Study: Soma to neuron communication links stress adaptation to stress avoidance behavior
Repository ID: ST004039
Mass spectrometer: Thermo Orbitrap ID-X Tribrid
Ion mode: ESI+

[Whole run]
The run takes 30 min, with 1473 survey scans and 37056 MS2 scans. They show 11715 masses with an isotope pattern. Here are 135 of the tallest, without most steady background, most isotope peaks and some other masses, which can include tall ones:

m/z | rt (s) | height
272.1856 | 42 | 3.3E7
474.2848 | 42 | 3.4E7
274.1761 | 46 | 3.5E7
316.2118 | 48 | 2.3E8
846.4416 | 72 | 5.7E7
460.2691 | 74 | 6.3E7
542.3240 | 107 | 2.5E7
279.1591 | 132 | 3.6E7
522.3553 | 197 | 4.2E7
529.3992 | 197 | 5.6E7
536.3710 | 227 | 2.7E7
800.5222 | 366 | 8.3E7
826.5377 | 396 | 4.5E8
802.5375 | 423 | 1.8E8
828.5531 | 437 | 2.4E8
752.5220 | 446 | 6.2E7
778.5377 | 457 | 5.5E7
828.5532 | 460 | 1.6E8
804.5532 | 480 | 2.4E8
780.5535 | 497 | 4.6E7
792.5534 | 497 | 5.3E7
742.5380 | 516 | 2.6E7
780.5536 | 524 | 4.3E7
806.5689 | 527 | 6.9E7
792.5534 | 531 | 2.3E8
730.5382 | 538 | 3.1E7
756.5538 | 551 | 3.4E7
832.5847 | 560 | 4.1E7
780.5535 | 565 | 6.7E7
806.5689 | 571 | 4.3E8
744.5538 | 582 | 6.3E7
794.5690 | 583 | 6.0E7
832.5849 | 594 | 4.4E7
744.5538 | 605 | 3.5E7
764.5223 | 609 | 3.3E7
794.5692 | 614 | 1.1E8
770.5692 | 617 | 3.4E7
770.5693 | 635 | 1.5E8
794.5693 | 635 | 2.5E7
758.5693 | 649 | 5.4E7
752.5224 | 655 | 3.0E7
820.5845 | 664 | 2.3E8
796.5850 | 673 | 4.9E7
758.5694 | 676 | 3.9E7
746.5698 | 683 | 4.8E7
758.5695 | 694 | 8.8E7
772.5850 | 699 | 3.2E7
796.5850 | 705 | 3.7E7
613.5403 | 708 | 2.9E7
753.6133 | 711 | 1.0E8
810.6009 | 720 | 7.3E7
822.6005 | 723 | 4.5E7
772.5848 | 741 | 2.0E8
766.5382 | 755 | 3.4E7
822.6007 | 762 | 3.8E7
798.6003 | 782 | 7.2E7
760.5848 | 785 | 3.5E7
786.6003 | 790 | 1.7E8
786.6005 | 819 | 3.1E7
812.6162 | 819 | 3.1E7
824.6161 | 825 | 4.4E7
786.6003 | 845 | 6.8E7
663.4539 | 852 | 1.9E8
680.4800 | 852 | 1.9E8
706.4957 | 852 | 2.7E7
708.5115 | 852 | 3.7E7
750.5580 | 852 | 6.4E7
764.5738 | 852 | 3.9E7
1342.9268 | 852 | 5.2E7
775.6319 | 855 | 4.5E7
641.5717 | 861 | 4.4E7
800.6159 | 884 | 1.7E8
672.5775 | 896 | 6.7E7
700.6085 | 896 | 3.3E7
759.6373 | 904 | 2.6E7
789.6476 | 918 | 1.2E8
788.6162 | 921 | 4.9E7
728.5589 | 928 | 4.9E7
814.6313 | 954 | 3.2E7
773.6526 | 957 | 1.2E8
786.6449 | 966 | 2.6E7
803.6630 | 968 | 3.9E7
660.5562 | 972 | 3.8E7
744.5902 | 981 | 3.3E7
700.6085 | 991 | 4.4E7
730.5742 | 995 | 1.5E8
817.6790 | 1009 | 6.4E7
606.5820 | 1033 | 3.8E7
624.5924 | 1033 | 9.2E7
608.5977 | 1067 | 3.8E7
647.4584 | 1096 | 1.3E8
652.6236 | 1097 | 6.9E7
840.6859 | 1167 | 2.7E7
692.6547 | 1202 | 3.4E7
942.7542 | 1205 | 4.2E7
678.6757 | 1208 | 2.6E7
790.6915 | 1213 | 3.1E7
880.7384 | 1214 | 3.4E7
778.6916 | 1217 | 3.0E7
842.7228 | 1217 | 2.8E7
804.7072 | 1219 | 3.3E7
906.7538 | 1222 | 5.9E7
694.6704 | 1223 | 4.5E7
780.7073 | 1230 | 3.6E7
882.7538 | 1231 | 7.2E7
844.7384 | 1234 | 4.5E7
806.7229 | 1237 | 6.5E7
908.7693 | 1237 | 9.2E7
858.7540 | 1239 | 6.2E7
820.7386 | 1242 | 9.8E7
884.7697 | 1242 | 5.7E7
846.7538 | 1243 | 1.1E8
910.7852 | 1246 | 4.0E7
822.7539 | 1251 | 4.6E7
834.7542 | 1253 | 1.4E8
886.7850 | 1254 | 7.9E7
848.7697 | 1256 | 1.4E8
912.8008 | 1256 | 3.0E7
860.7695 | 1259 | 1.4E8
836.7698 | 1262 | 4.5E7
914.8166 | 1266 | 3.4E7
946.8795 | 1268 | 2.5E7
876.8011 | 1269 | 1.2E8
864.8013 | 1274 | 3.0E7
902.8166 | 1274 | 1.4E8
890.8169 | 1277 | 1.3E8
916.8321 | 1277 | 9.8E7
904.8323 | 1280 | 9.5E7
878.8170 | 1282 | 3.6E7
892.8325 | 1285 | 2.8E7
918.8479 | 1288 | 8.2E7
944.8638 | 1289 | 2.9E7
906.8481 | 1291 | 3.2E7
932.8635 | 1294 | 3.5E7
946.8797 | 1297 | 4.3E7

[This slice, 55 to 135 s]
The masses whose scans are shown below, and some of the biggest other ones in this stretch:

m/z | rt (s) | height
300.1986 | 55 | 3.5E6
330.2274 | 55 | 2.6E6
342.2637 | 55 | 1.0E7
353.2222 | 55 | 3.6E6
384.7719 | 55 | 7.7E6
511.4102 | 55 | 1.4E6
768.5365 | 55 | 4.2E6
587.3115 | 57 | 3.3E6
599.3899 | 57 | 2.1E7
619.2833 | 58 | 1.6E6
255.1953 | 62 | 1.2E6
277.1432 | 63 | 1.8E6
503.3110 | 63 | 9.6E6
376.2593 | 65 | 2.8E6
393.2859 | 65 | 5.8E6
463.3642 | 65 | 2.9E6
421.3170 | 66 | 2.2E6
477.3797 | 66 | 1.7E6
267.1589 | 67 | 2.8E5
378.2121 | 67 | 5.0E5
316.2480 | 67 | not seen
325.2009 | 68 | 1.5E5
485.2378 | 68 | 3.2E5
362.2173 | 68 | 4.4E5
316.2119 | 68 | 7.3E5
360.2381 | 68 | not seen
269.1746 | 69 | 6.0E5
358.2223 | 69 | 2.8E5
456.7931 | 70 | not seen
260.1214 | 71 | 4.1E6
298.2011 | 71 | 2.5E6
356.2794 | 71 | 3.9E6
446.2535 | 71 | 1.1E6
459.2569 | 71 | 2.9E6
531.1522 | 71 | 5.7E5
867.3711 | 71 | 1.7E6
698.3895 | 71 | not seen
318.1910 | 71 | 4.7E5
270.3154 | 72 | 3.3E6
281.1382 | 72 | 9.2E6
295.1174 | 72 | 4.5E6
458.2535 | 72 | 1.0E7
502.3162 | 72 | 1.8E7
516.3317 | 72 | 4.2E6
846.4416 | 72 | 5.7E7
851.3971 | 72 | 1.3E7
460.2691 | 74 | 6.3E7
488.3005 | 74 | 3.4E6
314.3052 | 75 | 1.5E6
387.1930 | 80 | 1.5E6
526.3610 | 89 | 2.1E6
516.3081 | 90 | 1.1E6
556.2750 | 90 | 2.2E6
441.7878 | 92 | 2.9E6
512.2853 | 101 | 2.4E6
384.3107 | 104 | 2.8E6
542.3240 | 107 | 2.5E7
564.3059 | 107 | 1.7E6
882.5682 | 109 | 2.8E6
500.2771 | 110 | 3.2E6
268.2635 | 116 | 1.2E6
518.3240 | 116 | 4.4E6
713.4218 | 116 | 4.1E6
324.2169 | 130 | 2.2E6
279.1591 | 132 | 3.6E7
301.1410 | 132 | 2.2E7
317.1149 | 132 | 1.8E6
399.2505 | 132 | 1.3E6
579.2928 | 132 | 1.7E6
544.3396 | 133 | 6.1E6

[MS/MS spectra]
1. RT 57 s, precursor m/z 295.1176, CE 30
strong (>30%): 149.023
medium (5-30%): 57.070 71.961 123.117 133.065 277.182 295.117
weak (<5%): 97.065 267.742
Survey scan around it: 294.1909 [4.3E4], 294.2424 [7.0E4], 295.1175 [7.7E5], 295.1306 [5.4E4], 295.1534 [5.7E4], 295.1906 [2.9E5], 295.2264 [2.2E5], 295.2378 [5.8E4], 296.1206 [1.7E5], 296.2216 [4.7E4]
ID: Tentative composition C15H19O6+. Confidence 0.80.
Assigned peaks:
  m/z 57.070 C4H9+
  m/z 97.065 C6H9O+
  m/z 123.117 C9H15+
  m/z 133.065 C9H9O+
  m/z 149.023 C8H5O3+
  m/z 295.117 precursor

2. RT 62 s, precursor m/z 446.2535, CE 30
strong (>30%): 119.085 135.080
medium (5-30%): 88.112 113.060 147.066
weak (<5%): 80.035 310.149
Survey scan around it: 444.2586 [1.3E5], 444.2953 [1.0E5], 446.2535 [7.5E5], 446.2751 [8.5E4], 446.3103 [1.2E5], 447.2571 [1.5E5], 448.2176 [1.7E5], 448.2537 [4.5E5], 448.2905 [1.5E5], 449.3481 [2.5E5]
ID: Likely formula C25H32O6 ([M+NH4]+, ion C25H36NO6+). Confidence 0.87.
Chance of each structure for C25H32O6 [M+NH4]+:
  Cc1ccc(C2OC(C(O)CO)C3OC(c4ccc(C)c(C)c4)OC(C)C3O2)cc1C: 13%
  Cc1ccc(C2OC3COC(c4ccc(C(C)C)cc4)OC3C(C(O)CO)O2)cc1C: 9%
  Cc1ccc(C2OCC3OC(c4ccc(C(C)C)cc4)OC(C(O)CO)C3O2)cc1C: 5%
  none of these: 73%
Assigned peaks:
  m/z 113.060 C6H9O2+
  m/z 119.085 C9H11+
  m/z 135.080 C9H11O+
  m/z 147.066 C6H11O4+

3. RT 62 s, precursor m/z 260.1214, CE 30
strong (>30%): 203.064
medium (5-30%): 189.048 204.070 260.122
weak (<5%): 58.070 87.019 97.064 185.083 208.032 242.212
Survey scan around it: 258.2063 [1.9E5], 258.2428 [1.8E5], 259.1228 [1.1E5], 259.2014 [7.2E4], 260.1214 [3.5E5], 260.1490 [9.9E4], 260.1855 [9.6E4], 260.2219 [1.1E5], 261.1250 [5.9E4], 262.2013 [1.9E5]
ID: Tentative formulas, best first: C14H18N3S+ 0.53. If C14H18N3S+: assigned ions: 203.064 C11H11N2S+, 189.048 C10H9N2S+.

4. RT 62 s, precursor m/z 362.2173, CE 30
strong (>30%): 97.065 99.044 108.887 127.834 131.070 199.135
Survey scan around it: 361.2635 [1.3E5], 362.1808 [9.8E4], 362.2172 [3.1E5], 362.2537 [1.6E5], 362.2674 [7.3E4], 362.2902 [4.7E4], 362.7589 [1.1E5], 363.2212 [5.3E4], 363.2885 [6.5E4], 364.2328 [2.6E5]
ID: The ion is C17H32NO7+. A better scan would help confirm this. Confidence 0.95. The spectrum may be mixed.
Assigned peaks:
  m/z 97.065 C6H9O+
  m/z 99.044 C5H7O2+
  m/z 131.070 C6H11O3+
  m/z 199.135 C14H17N+•

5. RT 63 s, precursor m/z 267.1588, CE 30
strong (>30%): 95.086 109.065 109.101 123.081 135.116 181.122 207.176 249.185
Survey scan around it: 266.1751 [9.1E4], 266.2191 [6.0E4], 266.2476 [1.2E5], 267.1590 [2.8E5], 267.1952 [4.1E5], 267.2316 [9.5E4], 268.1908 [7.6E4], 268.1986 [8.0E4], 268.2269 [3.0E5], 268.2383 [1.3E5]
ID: Tentative composition C15H23O4+. Confidence 0.65. The spectrum may be mixed.
Chance of each structure for C15H22O4 [M+H]+:
  Sambucinol, CC1=CC23OC4C(O)CC(C)(C4(CO)O2)C3(C)CC1: 44%
  none of these: 56%
Assigned peaks:
  m/z 95.086 C7H11+
  m/z 109.065 C7H9O+
  m/z 109.101 C8H13+
  m/z 123.081 C8H11O+
  m/z 135.116 C10H15+
  m/z 181.122 C11H17O2+

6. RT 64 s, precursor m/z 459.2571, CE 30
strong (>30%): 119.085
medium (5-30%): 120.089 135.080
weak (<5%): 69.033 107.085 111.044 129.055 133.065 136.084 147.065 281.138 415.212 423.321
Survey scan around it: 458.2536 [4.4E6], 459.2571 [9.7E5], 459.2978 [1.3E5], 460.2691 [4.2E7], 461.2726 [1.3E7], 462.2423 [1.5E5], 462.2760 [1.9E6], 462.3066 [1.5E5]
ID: Fragments with one fitting formula: 135.080 C9H11O+, 119.085 C9H11+.

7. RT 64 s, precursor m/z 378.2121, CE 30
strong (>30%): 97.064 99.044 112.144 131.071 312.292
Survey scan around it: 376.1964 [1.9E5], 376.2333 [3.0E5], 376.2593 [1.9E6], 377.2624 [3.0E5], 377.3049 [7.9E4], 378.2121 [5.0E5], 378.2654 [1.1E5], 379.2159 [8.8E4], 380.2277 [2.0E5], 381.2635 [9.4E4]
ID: Tentative composition C17H32NO8+. Confidence 0.64.
Assigned peaks:
  m/z 97.064 C6H9O+
  m/z 99.044 C5H7O2+

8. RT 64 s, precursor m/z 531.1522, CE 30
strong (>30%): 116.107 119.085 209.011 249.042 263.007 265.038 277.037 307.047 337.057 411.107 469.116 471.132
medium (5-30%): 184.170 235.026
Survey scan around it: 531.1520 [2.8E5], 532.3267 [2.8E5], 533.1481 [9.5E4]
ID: Precursor loses C2H4O2 to 471.132. Fragments with one fitting formula: 119.085 C9H11+, 116.107 C6H14NO+.

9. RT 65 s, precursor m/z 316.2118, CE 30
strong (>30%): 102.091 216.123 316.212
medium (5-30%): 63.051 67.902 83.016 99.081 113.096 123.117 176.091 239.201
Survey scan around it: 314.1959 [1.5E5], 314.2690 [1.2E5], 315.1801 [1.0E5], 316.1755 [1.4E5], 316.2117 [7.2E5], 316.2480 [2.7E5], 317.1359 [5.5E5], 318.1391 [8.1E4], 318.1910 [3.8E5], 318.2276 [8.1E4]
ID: [M+H]+ of C16H29NO5; best candidate, uncertain: COC(=O)CCC(=O)OCCN1C(C)(C)CC(O)CC1(C)C. Confidence 0.63.
Chance of each structure for C16H29NO5 [M+H]+:
  COC(=O)CCC(=O)OCCN1C(C)(C)CC(O)CC1(C)C: 63%
  none of these: 37%
Assigned peaks:
  m/z 99.081 C6H11O+
  m/z 102.091 C5H12NO+
  m/z 113.096 C7H13O+
  m/z 123.117 C9H15+
  m/z 176.091 C7H14NO4+
  m/z 216.123 C10H18NO4+
  m/z 316.212 precursor

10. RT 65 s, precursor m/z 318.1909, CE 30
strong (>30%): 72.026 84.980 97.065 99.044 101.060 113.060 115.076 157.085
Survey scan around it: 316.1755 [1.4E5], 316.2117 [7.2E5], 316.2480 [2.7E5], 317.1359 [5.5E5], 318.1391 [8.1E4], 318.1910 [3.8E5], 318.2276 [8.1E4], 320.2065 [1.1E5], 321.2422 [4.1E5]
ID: Likely formula C15H24O6 ([M+NH4]+, ion C15H28NO6+). Confidence 0.88.
Assigned peaks:
  m/z 97.065 C6H9O+
  m/z 99.044 C5H7O2+
  m/z 101.060 C5H9O2+
  m/z 113.060 C6H9O2+
  m/z 115.076 C6H11O2+
  m/z 157.085 C8H13O3+

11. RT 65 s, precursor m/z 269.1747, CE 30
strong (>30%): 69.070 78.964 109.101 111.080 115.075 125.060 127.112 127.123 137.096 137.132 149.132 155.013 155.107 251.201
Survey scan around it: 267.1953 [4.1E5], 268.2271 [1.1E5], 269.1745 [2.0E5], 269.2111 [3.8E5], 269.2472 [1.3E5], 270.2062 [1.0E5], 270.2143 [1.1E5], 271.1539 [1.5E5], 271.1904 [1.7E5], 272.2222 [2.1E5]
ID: Tentative composition C15H25O4+. Confidence 0.55. The spectrum may be mixed.
Assigned peaks:
  m/z 69.070 C5H9+
  m/z 109.101 C8H13+
  m/z 111.080 C7H11O+
  m/z 115.075 C6H11O2+
  m/z 125.060 C7H9O2+
  m/z 127.112 C8H15O+
  m/z 137.096 C9H13O+
  m/z 137.132 C10H17+
  m/z 149.132 C11H17+
  m/z 155.107 C9H15O2+

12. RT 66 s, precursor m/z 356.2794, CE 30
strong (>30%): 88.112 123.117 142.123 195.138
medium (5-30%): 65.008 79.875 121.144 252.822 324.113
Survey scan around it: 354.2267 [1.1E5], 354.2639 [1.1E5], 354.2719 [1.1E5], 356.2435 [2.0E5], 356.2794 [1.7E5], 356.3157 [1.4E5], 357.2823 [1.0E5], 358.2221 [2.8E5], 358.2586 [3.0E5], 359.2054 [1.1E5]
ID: Fragments with one fitting formula: 123.117 C9H15+, 88.112 C5H14N+. The spectrum may be mixed.

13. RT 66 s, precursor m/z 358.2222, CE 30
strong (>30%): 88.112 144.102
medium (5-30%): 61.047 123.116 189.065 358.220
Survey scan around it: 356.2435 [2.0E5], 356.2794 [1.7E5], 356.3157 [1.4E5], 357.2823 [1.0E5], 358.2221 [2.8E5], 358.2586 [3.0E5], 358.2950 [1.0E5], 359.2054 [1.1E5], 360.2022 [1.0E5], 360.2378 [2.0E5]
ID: Tentative composition C18H32NO6+. Confidence 0.82. The spectrum may be mixed.
Assigned peaks:
  m/z 88.112 C5H14N+
  m/z 123.116 C9H15+
  m/z 144.102 C7H14NO2+
  m/z 358.220 precursor

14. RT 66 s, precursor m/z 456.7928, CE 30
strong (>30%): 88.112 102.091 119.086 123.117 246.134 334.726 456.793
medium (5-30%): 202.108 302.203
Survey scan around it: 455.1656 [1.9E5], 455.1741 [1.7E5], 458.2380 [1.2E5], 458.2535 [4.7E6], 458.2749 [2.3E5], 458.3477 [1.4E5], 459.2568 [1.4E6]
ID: Fragments with one fitting formula: 123.117 C9H15+, 119.086 C9H11+, 102.091 C5H12NO+, 88.112 C5H14N+.

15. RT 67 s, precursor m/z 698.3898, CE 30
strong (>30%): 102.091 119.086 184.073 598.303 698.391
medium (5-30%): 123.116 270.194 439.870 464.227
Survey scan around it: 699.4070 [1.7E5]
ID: Fragments with one fitting formula: 123.116 C9H15+, 119.086 C9H11+, 102.091 C5H12NO+.

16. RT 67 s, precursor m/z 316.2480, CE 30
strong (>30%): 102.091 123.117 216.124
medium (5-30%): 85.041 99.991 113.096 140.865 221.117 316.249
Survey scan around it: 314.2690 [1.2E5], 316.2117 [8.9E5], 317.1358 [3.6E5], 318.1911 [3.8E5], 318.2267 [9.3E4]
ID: Tentative composition C17H34NO4+. Confidence 0.87.
Assigned peaks:
  m/z 102.091 C5H12NO+
  m/z 113.096 C7H13O+
  m/z 123.117 C9H15+
  m/z 216.124 C10H18NO4+
  m/z 316.249 precursor

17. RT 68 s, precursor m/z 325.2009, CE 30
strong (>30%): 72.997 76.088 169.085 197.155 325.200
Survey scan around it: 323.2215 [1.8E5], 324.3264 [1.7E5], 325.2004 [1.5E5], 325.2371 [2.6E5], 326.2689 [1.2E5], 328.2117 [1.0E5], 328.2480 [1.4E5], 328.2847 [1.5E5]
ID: Tentative composition C18H29O5+. A better scan would help confirm this. The spectrum may be mixed.

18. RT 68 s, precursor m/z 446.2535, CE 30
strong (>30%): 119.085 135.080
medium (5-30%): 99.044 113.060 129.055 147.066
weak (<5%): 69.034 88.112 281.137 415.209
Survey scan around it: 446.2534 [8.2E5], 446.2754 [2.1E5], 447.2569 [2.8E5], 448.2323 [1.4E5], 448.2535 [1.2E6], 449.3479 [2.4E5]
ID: Likely formula C25H32O6 ([M+NH4]+, ion C25H36NO6+). Confidence 0.88.
Chance of each structure for C25H32O6 [M+NH4]+:
  Cc1ccc(C2OC(C(O)CO)C3OC(c4ccc(C)c(C)c4)OC(C)C3O2)cc1C: 13%
  Cc1ccc(C2OC3COC(c4ccc(C(C)C)cc4)OC3C(C(O)CO)O2)cc1C: 9%
  Cc1ccc(C2OCC3OC(c4ccc(C(C)C)cc4)OC(C(O)CO)C3O2)cc1C: 5%
  none of these: 73%
Assigned peaks:
  m/z 99.044 C5H7O2+
  m/z 113.060 C6H9O2+
  m/z 119.085 C9H11+
  m/z 129.055 C6H9O3+
  m/z 135.080 C9H11O+
  m/z 147.066 C6H11O4+

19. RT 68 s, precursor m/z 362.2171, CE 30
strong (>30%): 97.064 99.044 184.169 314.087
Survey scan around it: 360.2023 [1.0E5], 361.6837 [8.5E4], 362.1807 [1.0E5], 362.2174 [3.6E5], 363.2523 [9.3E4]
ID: Tentative composition C17H32NO7+. Confidence 0.64.
Assigned peaks:
  m/z 97.064 C6H9O+
  m/z 99.044 C5H7O2+
  m/z 184.169 C11H22NO+

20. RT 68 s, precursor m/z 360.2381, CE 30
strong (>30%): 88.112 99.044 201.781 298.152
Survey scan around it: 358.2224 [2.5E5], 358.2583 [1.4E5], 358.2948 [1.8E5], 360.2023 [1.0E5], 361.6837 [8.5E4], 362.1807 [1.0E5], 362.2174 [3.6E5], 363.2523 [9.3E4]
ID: Tentative composition C18H34NO6+. Confidence 0.72.
Assigned peaks:
  m/z 88.112 C5H14N+
  m/z 99.044 C5H7O2+

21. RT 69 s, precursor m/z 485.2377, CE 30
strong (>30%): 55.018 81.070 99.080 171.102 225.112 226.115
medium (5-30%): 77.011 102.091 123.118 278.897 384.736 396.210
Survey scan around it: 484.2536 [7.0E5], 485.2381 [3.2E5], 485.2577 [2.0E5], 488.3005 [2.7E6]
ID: Fragments with one fitting formula: 102.091 C5H12NO+, 99.080 C6H11O+, 81.070 C6H9+, 55.018 C3H3O+.

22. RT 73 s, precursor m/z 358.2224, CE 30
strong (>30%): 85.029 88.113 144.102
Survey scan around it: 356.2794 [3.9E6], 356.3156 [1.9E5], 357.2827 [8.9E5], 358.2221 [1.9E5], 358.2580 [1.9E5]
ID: The ion is C18H32NO6+. Confidence 0.98.
Assigned peaks:
  m/z 85.029 C4H5O2+
  m/z 88.113 C5H14N+
  m/z 144.102 C7H14NO2+

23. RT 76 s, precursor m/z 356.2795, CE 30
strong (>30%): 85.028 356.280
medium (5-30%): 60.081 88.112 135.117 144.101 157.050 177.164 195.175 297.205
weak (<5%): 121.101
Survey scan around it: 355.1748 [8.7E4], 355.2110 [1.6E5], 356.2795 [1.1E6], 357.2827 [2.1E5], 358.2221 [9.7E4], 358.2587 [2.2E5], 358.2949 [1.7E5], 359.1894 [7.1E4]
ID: Lipid: CAR 13:1 (C20H37NO4, [M+H]+). The chain is known only by its carbons and double bonds.
Assigned peaks:
  m/z 60.081 C3H10N+
  m/z 85.028 C4H5O2+
  m/z 88.112 C5H14N+
  m/z 121.101 C9H13+
  m/z 135.117 C10H15+
  m/z 144.101 C7H14NO2+
  m/z 157.050 C7H9O4+
  m/z 177.164 C13H21+
  m/z 297.205 C17H29O4+
  m/z 356.280 precursor

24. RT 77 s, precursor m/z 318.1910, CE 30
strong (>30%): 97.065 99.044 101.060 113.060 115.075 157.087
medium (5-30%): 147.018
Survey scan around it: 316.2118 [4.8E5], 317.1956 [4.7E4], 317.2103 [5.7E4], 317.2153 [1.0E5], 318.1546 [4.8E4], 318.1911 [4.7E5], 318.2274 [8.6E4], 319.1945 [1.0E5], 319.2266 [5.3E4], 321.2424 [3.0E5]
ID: Likely formula C15H24O6 ([M+NH4]+, ion C15H28NO6+). Confidence 0.90.
Assigned peaks:
  m/z 97.065 C6H9O+
  m/z 99.044 C5H7O2+
  m/z 101.060 C5H9O2+
  m/z 113.060 C6H9O2+
  m/z 115.075 C6H11O2+
  m/z 157.087 C8H13O3+

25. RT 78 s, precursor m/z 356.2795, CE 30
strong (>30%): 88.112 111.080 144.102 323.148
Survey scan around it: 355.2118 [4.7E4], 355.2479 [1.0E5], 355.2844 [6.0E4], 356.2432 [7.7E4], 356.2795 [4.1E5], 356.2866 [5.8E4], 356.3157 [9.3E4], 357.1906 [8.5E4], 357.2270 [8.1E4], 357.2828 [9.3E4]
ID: The ion is C20H38NO4+. Confidence 0.94.
Assigned peaks:
  m/z 88.112 C5H14N+
  m/z 111.080 C7H11O+
  m/z 144.102 C7H14NO2+

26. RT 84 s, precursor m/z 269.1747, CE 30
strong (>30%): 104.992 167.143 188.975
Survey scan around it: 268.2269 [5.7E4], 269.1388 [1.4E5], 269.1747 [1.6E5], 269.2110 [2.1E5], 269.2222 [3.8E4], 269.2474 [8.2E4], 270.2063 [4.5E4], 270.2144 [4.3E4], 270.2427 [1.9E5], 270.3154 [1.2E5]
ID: The ion is C15H25O4+. A better scan would help confirm this. The spectrum may be mixed.

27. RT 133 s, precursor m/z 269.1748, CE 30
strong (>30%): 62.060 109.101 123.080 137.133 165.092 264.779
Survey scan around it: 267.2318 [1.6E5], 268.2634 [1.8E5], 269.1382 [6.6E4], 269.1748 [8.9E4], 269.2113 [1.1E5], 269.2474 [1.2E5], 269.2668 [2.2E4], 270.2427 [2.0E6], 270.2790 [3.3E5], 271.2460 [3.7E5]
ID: The ion is C15H25O4+. A better scan would help confirm this. Confidence 0.97. The spectrum may be mixed.
Assigned peaks:
  m/z 109.101 C8H13+
  m/z 123.080 C8H11O+
  m/z 137.133 C10H17+
  m/z 165.092 C10H13O2+

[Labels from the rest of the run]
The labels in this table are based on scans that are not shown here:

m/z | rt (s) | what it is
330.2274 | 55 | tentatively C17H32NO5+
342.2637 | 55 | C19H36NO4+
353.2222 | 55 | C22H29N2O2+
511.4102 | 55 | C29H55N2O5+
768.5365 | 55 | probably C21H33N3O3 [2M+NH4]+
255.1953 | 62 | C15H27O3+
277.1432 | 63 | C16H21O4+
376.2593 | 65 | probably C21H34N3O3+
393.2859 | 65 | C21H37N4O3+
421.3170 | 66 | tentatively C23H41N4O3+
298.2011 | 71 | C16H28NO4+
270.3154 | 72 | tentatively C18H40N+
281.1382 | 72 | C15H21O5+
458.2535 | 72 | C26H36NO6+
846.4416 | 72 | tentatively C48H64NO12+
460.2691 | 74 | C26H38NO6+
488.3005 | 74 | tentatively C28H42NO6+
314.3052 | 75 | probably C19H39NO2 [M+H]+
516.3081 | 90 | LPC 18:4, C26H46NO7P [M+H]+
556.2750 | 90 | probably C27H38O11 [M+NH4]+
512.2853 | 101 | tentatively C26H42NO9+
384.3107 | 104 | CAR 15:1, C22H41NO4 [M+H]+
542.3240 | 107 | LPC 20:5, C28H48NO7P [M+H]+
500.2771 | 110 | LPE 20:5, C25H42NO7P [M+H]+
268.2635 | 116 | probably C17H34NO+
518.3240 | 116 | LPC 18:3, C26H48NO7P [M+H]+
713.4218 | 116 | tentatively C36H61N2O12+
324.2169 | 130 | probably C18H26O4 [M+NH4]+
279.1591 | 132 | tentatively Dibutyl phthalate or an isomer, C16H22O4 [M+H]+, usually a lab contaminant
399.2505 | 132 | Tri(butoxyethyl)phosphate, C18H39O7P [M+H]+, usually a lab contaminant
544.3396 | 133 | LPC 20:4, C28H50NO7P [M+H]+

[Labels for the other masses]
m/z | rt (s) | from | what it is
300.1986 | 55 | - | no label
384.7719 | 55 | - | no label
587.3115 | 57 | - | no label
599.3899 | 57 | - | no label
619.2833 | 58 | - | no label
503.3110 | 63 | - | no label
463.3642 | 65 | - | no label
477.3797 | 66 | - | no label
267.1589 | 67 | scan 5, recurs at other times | tentatively C15H23O4+ (the spectrum may be mixed) (perhaps background, or a peak's tail)
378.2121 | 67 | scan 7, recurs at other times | tentatively C17H32NO8+ (perhaps background, or a peak's tail)
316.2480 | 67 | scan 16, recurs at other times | tentatively C17H34NO4+ (not in the survey scan, so doubtful) (perhaps background, or a peak's tail)
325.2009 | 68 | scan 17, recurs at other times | tentatively C18H29O5+ (the spectrum may be mixed) (perhaps background, or a peak's tail)
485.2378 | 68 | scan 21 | no label
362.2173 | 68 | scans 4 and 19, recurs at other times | probably C17H32NO7+ (the spectrum may be mixed) (perhaps background, or a peak's tail)
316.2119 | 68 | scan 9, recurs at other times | tentatively COC(=O)CCC(=O)OCCN1C(C)(C)CC(O)CC1(C)C, C16H29NO5 [M+H]+, usually a lab contaminant (perhaps background, or a peak's tail)
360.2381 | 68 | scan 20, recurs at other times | tentatively C18H34NO6+ (not in the survey scan, so doubtful) (perhaps background, or a peak's tail)
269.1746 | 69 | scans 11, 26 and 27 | tentatively C15H25O4+ (the spectrum may be mixed)
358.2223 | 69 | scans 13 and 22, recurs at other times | tentatively C18H32NO6+ (the spectrum may be mixed) (perhaps background, or a peak's tail)
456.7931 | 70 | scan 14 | no label
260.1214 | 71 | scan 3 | no label
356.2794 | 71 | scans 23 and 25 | CAR 13:1, C20H37NO4 [M+H]+
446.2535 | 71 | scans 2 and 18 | probably C25H32O6 [M+NH4]+
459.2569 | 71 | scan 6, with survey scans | probably an isotope peak of 458.2535
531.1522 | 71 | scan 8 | no label
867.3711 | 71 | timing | probably [M+K]+ of the molecule that gives 846.4416 (tentatively C48H60O12)
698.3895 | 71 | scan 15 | no label
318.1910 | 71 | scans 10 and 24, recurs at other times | probably C15H24O6 [M+NH4]+ (perhaps background, or a peak's tail)
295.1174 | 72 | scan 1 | tentatively C15H19O6+
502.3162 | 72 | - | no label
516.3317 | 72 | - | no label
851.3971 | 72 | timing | probably [M+Na]+ of the molecule that gives 846.4416 (tentatively C48H60O12)
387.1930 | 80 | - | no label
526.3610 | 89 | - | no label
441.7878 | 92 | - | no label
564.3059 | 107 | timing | probably [M+Na]+ of the molecule that gives 542.3240 (LPC 20:5)
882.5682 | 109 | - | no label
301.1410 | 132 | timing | probably [M+Na]+ of the molecule that gives 279.1591 (tentatively Dibutyl phthalate or an isomer), usually a lab contaminant
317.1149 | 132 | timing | probably [M+K]+ of the molecule that gives 279.1591 (tentatively Dibutyl phthalate or an isomer), usually a lab contaminant
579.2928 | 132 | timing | probably [2M+Na]+ of the molecule that gives 279.1591 (tentatively Dibutyl phthalate or an isomer), usually a lab contaminant

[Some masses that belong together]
- At 72 s, 3 masses probably come from one molecule, C48H60O12: 846.4416 [M+NH4]+, 851.3971 [M+Na]+ and 867.3711 [M+K]+.
- At 107 s, 2 masses probably come from one molecule, LPC 20:5 (C28H48NO7P): 542.3240 [M+H]+ and 564.3059 [M+Na]+.
- At 132 s, 4 masses probably come from one molecule, tentatively Dibutyl phthalate or an isomer (C16H22O4), usually a lab contaminant: 279.1591 [M+H]+, 301.1410 [M+Na]+, 317.1149 [M+K]+ and 579.2928 [2M+Na]+.